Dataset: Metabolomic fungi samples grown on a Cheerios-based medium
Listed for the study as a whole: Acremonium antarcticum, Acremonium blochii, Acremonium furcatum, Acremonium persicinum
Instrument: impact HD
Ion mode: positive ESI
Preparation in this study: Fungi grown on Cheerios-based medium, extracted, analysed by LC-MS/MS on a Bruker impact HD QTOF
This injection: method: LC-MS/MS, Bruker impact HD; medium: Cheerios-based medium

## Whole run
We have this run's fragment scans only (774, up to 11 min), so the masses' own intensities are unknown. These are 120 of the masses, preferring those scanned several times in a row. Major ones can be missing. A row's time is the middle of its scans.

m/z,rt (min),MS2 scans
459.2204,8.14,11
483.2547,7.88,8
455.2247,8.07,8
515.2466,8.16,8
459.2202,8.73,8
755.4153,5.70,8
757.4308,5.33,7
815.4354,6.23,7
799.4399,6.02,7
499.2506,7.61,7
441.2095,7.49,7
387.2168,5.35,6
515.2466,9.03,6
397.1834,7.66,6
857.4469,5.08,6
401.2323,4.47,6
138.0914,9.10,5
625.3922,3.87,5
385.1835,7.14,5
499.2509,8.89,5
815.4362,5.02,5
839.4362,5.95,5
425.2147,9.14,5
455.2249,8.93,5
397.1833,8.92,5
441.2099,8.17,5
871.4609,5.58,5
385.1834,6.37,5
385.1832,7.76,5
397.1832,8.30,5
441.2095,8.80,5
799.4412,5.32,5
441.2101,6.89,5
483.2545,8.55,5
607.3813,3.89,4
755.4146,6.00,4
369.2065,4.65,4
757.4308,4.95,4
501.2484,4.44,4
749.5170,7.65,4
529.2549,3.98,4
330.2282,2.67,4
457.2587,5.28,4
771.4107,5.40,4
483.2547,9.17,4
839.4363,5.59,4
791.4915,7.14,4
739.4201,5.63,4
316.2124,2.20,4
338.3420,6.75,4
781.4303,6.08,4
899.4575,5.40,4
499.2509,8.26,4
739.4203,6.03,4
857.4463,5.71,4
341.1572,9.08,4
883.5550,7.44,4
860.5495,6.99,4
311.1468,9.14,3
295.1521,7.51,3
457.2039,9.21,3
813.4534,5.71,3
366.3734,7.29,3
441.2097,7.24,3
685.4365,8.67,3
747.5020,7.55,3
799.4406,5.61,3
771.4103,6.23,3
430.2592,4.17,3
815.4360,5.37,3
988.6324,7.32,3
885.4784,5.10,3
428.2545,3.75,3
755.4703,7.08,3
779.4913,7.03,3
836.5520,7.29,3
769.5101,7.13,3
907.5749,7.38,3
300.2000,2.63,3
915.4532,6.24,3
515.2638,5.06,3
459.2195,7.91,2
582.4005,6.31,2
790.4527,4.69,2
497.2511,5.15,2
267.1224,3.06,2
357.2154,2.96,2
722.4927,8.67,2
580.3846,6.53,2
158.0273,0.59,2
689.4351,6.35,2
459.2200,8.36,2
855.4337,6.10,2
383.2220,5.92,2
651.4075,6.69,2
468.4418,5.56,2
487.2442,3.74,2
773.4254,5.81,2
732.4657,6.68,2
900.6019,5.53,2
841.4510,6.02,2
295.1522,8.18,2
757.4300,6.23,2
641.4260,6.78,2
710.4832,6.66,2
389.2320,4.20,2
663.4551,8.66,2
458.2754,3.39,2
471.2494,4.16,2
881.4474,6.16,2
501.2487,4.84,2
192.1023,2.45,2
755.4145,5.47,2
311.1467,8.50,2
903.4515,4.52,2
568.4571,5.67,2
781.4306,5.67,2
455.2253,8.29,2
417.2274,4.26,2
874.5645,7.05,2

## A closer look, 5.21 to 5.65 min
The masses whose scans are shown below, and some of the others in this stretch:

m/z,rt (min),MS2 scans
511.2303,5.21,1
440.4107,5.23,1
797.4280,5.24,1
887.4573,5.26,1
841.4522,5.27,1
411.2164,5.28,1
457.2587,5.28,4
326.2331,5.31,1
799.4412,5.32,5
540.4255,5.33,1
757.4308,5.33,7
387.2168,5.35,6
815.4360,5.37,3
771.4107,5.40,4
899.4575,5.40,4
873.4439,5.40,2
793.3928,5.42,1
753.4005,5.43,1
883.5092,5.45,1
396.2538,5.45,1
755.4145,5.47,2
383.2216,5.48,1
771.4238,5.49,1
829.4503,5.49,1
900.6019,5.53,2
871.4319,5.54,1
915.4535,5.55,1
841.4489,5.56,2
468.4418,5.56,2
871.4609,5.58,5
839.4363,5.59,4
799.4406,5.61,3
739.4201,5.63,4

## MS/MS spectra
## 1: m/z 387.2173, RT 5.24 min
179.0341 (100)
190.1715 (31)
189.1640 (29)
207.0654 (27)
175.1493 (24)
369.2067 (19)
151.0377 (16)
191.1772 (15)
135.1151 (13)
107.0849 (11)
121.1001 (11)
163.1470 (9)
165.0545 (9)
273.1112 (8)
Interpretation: The ion is C23H31O5+. Confidence 1.00.
Peak assignments: 369.2067 C23H29O4+ | 273.1112 C16H17O4+ | 207.0654 C11H11O4+ | 189.1640 C14H21+ | 179.0341 C9H7O4+ | 165.0545 C9H9O3+ | 163.1470 C12H19+ | 151.0377 C8H7O3+ | 121.1001 C9H13+ | 107.0849 C8H11+

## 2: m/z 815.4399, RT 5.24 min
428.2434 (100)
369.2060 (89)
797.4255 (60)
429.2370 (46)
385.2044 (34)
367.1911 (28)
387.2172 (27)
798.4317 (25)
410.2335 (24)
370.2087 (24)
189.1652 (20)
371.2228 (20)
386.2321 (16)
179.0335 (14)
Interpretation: Tentative composition C48H63O11+. Confidence 0.86.
Peak assignments: 797.4255 C48H61O10+ | 387.2172 C23H31O5+ | 385.2044 C16H33O10+ | 371.2228 C23H31O4+ | 369.2060 C23H29O4+ | 367.1911 C23H27O4+ | 179.0335 C9H7O4+

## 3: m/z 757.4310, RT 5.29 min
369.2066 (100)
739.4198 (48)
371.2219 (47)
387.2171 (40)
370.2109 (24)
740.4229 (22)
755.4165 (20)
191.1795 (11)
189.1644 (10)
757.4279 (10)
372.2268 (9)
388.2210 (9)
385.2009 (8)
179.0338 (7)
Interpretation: C46H61O9+; most likely C46H60O9 as [M+H]+. No structure assigned. Confidence 0.93.
Peak assignments: 757.4279 C46H61O9+ precursor | 739.4198 C46H59O8+ | 387.2171 C23H31O5+ | 385.2009 C23H29O5+ | 371.2219 C23H31O4+ | 369.2066 C23H29O4+ | 191.1795 C14H23+ | 189.1644 C14H21+ | 179.0338 C9H7O4+

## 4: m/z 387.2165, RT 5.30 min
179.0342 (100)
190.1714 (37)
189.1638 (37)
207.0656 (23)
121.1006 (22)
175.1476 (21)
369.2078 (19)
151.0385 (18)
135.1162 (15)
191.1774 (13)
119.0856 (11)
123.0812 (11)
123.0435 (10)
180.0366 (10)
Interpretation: The ion is C23H31O5+. Confidence 1.00.
Peak assignments: 369.2078 C23H29O4+ | 207.0656 C11H11O4+ | 189.1638 C14H21+ | 179.0342 C9H7O4+ | 175.1476 C13H19+ | 151.0385 C8H7O3+ | 135.1162 C10H15+ | 123.0812 C8H11O+ | 121.1006 C9H13+ | 119.0856 C9H11+

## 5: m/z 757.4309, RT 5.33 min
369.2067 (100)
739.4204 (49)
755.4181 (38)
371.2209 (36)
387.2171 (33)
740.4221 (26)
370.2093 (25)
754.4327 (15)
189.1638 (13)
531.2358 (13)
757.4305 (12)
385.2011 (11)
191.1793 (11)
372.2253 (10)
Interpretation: C46H61O9+; most likely C46H60O9 as [M+H]+. No structure assigned. Confidence 0.91.
Peak assignments: 757.4305 C46H61O9+ precursor | 739.4204 C46H59O8+ | 531.2358 C32H35O7+ | 387.2171 C23H31O5+ | 385.2011 C23H29O5+ | 371.2209 C23H31O4+ | 369.2067 C23H29O4+ | 191.1793 C14H23+ | 189.1638 C14H21+

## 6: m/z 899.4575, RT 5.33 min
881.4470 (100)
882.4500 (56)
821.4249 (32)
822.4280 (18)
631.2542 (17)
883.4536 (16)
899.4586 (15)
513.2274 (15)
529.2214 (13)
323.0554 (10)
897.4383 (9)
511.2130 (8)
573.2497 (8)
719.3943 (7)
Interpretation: C52H67O13+; most likely C52H66O13 as [M+H]+. No structure assigned. Confidence 0.85.
Peak assignments: 899.4586 C52H67O13+ precursor | 881.4470 C52H65O12+ | 821.4249 C50H61O10+ | 719.3943 C46H55O7+ | 631.2542 C36H39O10+ | 529.2214 C32H33O7+ | 513.2274 C32H33O6+ | 323.0554 C18H11O6+

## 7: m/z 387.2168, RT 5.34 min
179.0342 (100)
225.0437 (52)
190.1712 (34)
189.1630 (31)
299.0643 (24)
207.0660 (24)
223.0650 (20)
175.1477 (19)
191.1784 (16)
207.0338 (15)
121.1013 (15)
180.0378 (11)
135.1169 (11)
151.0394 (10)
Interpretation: C23H31O5+; most likely C23H30O5 as [M+H]+. No structure assigned. Confidence 0.95.
Peak assignments: 207.0660 C11H11O4+ | 191.1784 C14H23+ | 189.1630 C14H21+ | 179.0342 C9H7O4+ | 175.1477 C13H19+ | 151.0394 C8H7O3+ | 135.1169 C10H15+ | 121.1013 C9H13+
Structure candidates for C23H30O5 [M+H]+, most likely first: Stachybotrydial, CC1CCC2C(C)(C)C(O)CCC2(C)C12Cc1c(O)cc(C=O)c(C=O)c1O2, p=15% | Stachybotrane A, CC1CCC2C(C)(C)C(O)CCC2(C)C12Cc1c(O)cc3c(c1O2)COC3=O, p=13% | Stachartin B, CC1CCC2C(C)(C)C(O)CCC2(C)C12Cc1c(O)cc3c(c1O2)C(=O)OC3, p=11% | other, p=61%

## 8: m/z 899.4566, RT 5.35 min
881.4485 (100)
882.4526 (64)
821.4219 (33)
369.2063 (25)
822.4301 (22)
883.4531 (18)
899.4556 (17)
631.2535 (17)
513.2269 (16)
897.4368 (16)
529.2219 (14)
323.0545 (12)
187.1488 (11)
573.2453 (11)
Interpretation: C52H67O13+; most likely C52H66O13 as [M+H]+. No structure assigned. Confidence 0.85.
Peak assignments: 899.4556 C52H67O13+ precursor | 881.4485 C52H65O12+ | 821.4219 C50H61O10+ | 631.2535 C36H39O10+ | 573.2453 C34H37O8+ | 529.2219 C32H33O7+ | 513.2269 C32H33O6+ | 369.2063 C23H29O4+ | 323.0545 C18H11O6+ | 187.1488 C14H19+

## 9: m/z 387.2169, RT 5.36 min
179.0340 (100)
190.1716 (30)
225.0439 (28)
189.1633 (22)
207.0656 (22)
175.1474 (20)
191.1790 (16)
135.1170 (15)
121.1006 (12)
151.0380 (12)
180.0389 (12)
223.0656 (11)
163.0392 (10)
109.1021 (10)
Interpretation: The ion is C23H31O5+. Confidence 1.00.
Peak assignments: 207.0656 C11H11O4+ | 191.1790 C14H23+ | 189.1633 C14H21+ | 179.0340 C9H7O4+ | 175.1474 C13H19+ | 163.0392 C9H7O3+ | 151.0380 C8H7O3+ | 135.1170 C10H15+ | 121.1006 C9H13+ | 109.1021 C8H13+

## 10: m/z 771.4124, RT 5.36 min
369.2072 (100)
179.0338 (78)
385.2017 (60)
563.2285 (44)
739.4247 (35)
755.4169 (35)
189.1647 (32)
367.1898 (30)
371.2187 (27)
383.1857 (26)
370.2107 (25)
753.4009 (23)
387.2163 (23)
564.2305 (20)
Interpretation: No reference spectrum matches. No confident formula. Mass differences fit H2O to 753.4009.

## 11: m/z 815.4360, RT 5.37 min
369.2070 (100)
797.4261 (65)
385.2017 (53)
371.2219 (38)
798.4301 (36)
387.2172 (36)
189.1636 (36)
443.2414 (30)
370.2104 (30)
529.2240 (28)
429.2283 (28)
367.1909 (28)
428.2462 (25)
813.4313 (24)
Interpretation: C48H63O11+; most likely C48H62O11 as [M+H]+. No structure assigned. Confidence 0.73.
Peak assignments: 797.4261 C48H61O10+ | 529.2240 C32H33O7+ | 443.2414 C26H35O6+ | 429.2283 C25H33O6+ | 387.2172 C23H31O5+ | 385.2017 C23H29O5+ | 371.2219 C23H31O4+ | 369.2070 C23H29O4+ | 367.1909 C23H27O4+ | 189.1636 C14H21+

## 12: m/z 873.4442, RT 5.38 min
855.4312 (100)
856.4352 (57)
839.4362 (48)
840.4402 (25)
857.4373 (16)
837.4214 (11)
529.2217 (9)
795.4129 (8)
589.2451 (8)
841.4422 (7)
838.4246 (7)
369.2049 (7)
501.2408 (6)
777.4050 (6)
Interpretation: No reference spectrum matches. No confident formula. Mass differences fit H2O to 855.4312, 2 H2O to 837.4214.

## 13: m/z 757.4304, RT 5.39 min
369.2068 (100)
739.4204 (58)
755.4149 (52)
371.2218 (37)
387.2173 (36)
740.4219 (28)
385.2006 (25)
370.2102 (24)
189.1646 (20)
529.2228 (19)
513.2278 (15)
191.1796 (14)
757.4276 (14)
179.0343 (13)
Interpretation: C46H61O9+; most likely C46H60O9 as [M+H]+. No structure assigned. Confidence 0.90.
Peak assignments: 757.4276 C46H61O9+ precursor | 739.4204 C46H59O8+ | 529.2228 C32H33O7+ | 513.2278 C32H33O6+ | 387.2173 C23H31O5+ | 385.2006 C23H29O5+ | 371.2218 C23H31O4+ | 369.2068 C23H29O4+ | 191.1796 C14H23+ | 189.1646 C14H21+ | 179.0343 C9H7O4+

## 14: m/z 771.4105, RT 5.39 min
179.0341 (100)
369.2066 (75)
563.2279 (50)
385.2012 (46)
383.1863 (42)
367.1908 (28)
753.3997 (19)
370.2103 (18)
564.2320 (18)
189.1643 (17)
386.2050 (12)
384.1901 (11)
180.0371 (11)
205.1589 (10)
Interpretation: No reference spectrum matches. No confident formula. Mass differences fit H2O to 753.3997.

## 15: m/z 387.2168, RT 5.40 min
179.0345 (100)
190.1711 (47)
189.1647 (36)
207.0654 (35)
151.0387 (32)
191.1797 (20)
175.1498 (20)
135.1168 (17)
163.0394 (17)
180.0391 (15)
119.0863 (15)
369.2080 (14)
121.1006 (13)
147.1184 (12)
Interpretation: The ion is C23H31O5+. Confidence 1.00.
Peak assignments: 369.2080 C23H29O4+ | 207.0654 C11H11O4+ | 191.1797 C14H23+ | 189.1647 C14H21+ | 179.0345 C9H7O4+ | 163.0394 C9H7O3+ | 151.0387 C8H7O3+ | 135.1168 C10H15+ | 121.1006 C9H13+ | 119.0863 C9H11+

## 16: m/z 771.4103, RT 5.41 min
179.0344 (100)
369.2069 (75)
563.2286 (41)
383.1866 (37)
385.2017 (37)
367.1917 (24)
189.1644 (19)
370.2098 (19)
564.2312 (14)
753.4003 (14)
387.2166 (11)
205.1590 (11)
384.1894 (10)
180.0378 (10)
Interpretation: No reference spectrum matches. No confident formula. Mass differences fit H2O to 753.4003.

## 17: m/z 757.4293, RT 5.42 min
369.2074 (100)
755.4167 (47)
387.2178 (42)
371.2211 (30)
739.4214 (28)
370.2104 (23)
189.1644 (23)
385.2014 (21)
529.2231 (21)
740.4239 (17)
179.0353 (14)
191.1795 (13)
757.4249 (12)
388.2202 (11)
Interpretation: C46H61O9+; most likely C46H60O9 as [M+H]+. No structure assigned. Confidence 0.90.
Peak assignments: 757.4249 C46H61O9+ precursor | 739.4214 C46H59O8+ | 529.2231 C32H33O7+ | 387.2178 C23H31O5+ | 385.2014 C23H29O5+ | 371.2211 C23H31O4+ | 369.2074 C23H29O4+ | 191.1795 C14H23+ | 189.1644 C14H21+

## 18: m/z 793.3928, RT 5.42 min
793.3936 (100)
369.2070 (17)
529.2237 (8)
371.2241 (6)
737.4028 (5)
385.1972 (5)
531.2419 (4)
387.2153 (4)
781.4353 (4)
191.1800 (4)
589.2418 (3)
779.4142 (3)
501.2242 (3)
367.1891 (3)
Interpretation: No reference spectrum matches. No confident formula.

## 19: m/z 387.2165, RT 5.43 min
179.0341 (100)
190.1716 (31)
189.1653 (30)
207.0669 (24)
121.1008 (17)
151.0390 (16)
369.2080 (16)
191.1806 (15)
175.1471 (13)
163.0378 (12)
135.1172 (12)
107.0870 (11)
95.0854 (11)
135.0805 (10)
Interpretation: The ion is C23H31O5+. Confidence 1.00.
Peak assignments: 369.2080 C23H29O4+ | 191.1806 C14H23+ | 179.0341 C9H7O4+ | 175.1471 C13H19+ | 163.0378 C9H7O3+ | 151.0390 C8H7O3+ | 135.1172 C10H15+ | 135.0805 C9H11O+ | 121.1008 C9H13+ | 95.0854 C7H11+

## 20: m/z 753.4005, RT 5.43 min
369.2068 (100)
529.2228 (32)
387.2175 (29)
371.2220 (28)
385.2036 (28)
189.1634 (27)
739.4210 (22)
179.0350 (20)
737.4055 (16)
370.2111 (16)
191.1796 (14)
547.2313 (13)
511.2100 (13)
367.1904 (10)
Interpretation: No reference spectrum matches. No confident formula.

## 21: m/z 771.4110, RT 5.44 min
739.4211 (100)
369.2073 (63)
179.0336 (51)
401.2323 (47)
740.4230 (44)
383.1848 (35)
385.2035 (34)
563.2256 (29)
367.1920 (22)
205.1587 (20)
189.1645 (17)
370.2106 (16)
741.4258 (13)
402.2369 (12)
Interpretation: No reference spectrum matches. No confident formula.

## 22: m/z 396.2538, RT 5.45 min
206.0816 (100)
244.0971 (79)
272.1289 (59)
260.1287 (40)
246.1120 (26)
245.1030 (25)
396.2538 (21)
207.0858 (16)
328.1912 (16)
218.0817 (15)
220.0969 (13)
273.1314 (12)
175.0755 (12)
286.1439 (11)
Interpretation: C25H34NO3+; most likely C25H33NO3 as [M+H]+. No structure assigned. Confidence 0.97.
Peak assignments: 396.2538 C25H34NO3+ precursor | 328.1912 C20H26NO3+ | 286.1439 C17H20NO3+ | 272.1289 C16H18NO3+ | 260.1287 C15H18NO3+ | 246.1120 C14H16NO3+ | 244.0971 C14H14NO3+ | 220.0969 C12H14NO3+ | 218.0817 C12H12NO3+ | 206.0816 C11H12NO3+ | 175.0755 C11H11O2+

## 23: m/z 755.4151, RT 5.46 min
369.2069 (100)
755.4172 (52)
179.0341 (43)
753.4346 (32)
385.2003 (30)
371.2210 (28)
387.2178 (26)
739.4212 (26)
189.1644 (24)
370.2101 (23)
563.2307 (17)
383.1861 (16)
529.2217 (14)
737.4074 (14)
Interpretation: Tentative composition C46H59O9+. Confidence 0.79.
Peak assignments: 755.4172 C46H59O9+ precursor | 737.4074 C46H57O8+ | 563.2307 C32H35O9+ | 529.2217 C32H33O7+ | 387.2178 C23H31O5+ | 385.2003 C23H29O5+ | 383.1861 C23H27O5+ | 371.2210 C23H31O4+ | 369.2069 C23H29O4+ | 189.1644 C14H21+ | 179.0341 C9H7O4+

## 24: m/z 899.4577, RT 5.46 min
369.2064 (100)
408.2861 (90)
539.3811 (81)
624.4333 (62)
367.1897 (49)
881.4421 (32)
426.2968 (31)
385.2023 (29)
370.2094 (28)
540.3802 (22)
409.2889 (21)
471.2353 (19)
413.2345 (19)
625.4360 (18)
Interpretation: Tentative composition C52H67O13+. A better scan would help confirm this. Confidence 0.75.
Peak assignments: 881.4421 C52H65O12+ | 471.2353 C27H35O7+ | 385.2023 C23H29O5+ | 369.2064 C23H29O4+ | 367.1897 C23H27O4+

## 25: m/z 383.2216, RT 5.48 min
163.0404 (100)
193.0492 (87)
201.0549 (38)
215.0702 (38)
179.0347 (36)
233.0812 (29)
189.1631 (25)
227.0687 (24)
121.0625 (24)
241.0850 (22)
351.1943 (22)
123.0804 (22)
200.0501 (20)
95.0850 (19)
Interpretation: The ion is C24H31O4+. Confidence 1.00.
Peak assignments: 351.1943 C23H27O3+ | 241.0850 C15H13O3+ | 233.0812 C13H13O4+ | 227.0687 C14H11O3+ | 215.0702 C13H11O3+ | 201.0549 C12H9O3+ | 193.0492 C10H9O4+ | 189.1631 C14H21+ | 179.0347 C9H7O4+ | 123.0804 C8H11O+ | 95.0850 C7H11+

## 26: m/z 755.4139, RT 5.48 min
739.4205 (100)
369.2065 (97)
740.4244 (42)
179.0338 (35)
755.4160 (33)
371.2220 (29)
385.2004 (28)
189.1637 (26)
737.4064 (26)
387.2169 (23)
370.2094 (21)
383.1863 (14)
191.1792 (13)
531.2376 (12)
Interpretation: Tentative composition C46H59O9+. Confidence 0.79.
Peak assignments: 755.4160 C46H59O9+ precursor | 737.4064 C46H57O8+ | 531.2376 C32H35O7+ | 387.2169 C23H31O5+ | 385.2004 C23H29O5+ | 383.1863 C23H27O5+ | 371.2220 C23H31O4+ | 369.2065 C23H29O4+ | 191.1792 C14H23+ | 189.1637 C14H21+ | 179.0338 C9H7O4+

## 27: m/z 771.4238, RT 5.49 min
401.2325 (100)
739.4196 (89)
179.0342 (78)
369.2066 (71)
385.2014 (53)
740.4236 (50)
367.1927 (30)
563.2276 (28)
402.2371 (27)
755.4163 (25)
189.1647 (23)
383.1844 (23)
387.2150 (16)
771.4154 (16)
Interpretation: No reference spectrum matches. No confident formula.

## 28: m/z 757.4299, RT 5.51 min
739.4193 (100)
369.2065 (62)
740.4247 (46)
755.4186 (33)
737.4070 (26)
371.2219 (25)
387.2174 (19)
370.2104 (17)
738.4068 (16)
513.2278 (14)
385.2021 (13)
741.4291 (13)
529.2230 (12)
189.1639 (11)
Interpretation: C46H61O9+; most likely C46H60O9 as [M+H]+. No structure assigned. Confidence 0.90.
Peak assignments: 739.4193 C46H59O8+ | 529.2230 C32H33O7+ | 513.2278 C32H33O6+ | 387.2174 C23H31O5+ | 385.2021 C23H29O5+ | 371.2219 C23H31O4+ | 369.2065 C23H29O4+ | 189.1639 C14H21+

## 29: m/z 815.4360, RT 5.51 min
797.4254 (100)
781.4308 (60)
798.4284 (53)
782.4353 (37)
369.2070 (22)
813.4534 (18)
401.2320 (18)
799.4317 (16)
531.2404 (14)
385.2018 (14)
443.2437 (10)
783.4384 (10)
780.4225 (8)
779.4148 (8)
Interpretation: Tentative composition C49H59N4O7+. Confidence 0.89.
Peak assignments: 797.4254 C49H57N4O6+ | 779.4148 C49H55N4O5+
Structure candidates for C49H58N4O7 [M+H]+, most likely first: C=Cc1c(C)c2cc3nc(cc4[nH]c(cc5nc(cc1[nH]2)C(C)=C5CCC(=O)O)c(CCC(=O)O)c4C=O)C(C)=C3C(O)CCC=C(CO)CCC=C(C)CCC=C(C)C, p=14% | other, p=86%

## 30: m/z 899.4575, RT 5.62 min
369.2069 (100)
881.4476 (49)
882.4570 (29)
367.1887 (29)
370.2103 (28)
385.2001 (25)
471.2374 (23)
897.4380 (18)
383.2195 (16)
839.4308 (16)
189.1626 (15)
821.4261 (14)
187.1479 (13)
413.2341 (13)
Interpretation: Tentative composition C52H67O13+. Confidence 0.76.
Peak assignments: 881.4476 C52H65O12+ | 839.4308 C50H63O11+ | 821.4261 C50H61O10+ | 471.2374 C27H35O7+ | 385.2001 C23H29O5+ | 383.2195 C24H31O4+ | 369.2069 C23H29O4+ | 367.1887 C23H27O4+ | 189.1626 C14H21+ | 187.1479 C14H19+

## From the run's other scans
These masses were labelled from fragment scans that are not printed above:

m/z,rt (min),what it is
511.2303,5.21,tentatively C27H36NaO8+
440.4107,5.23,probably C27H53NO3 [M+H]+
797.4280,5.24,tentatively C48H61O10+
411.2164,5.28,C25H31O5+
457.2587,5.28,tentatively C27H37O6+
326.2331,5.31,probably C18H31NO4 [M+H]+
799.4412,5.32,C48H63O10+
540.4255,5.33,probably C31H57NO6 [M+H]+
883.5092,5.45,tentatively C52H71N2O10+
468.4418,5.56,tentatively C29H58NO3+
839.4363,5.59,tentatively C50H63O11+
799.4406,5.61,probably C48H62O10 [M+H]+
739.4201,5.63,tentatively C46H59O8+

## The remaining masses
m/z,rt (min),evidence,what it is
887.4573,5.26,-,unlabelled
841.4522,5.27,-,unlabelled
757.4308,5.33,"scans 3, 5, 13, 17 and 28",probably C46H60O9 [M+H]+
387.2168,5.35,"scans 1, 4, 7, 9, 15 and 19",probably C23H30O5 [M+H]+
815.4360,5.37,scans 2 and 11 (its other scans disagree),probably C48H62O11 [M+H]+
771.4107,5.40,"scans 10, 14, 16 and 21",unlabelled
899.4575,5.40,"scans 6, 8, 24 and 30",probably C52H66O13 [M+H]+
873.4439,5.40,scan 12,unlabelled
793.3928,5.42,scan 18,unlabelled
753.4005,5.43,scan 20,unlabelled
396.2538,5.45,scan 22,probably C25H33NO3 [M+H]+
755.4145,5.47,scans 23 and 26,tentatively C46H59O9+
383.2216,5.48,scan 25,C24H31O4+
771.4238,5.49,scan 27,unlabelled
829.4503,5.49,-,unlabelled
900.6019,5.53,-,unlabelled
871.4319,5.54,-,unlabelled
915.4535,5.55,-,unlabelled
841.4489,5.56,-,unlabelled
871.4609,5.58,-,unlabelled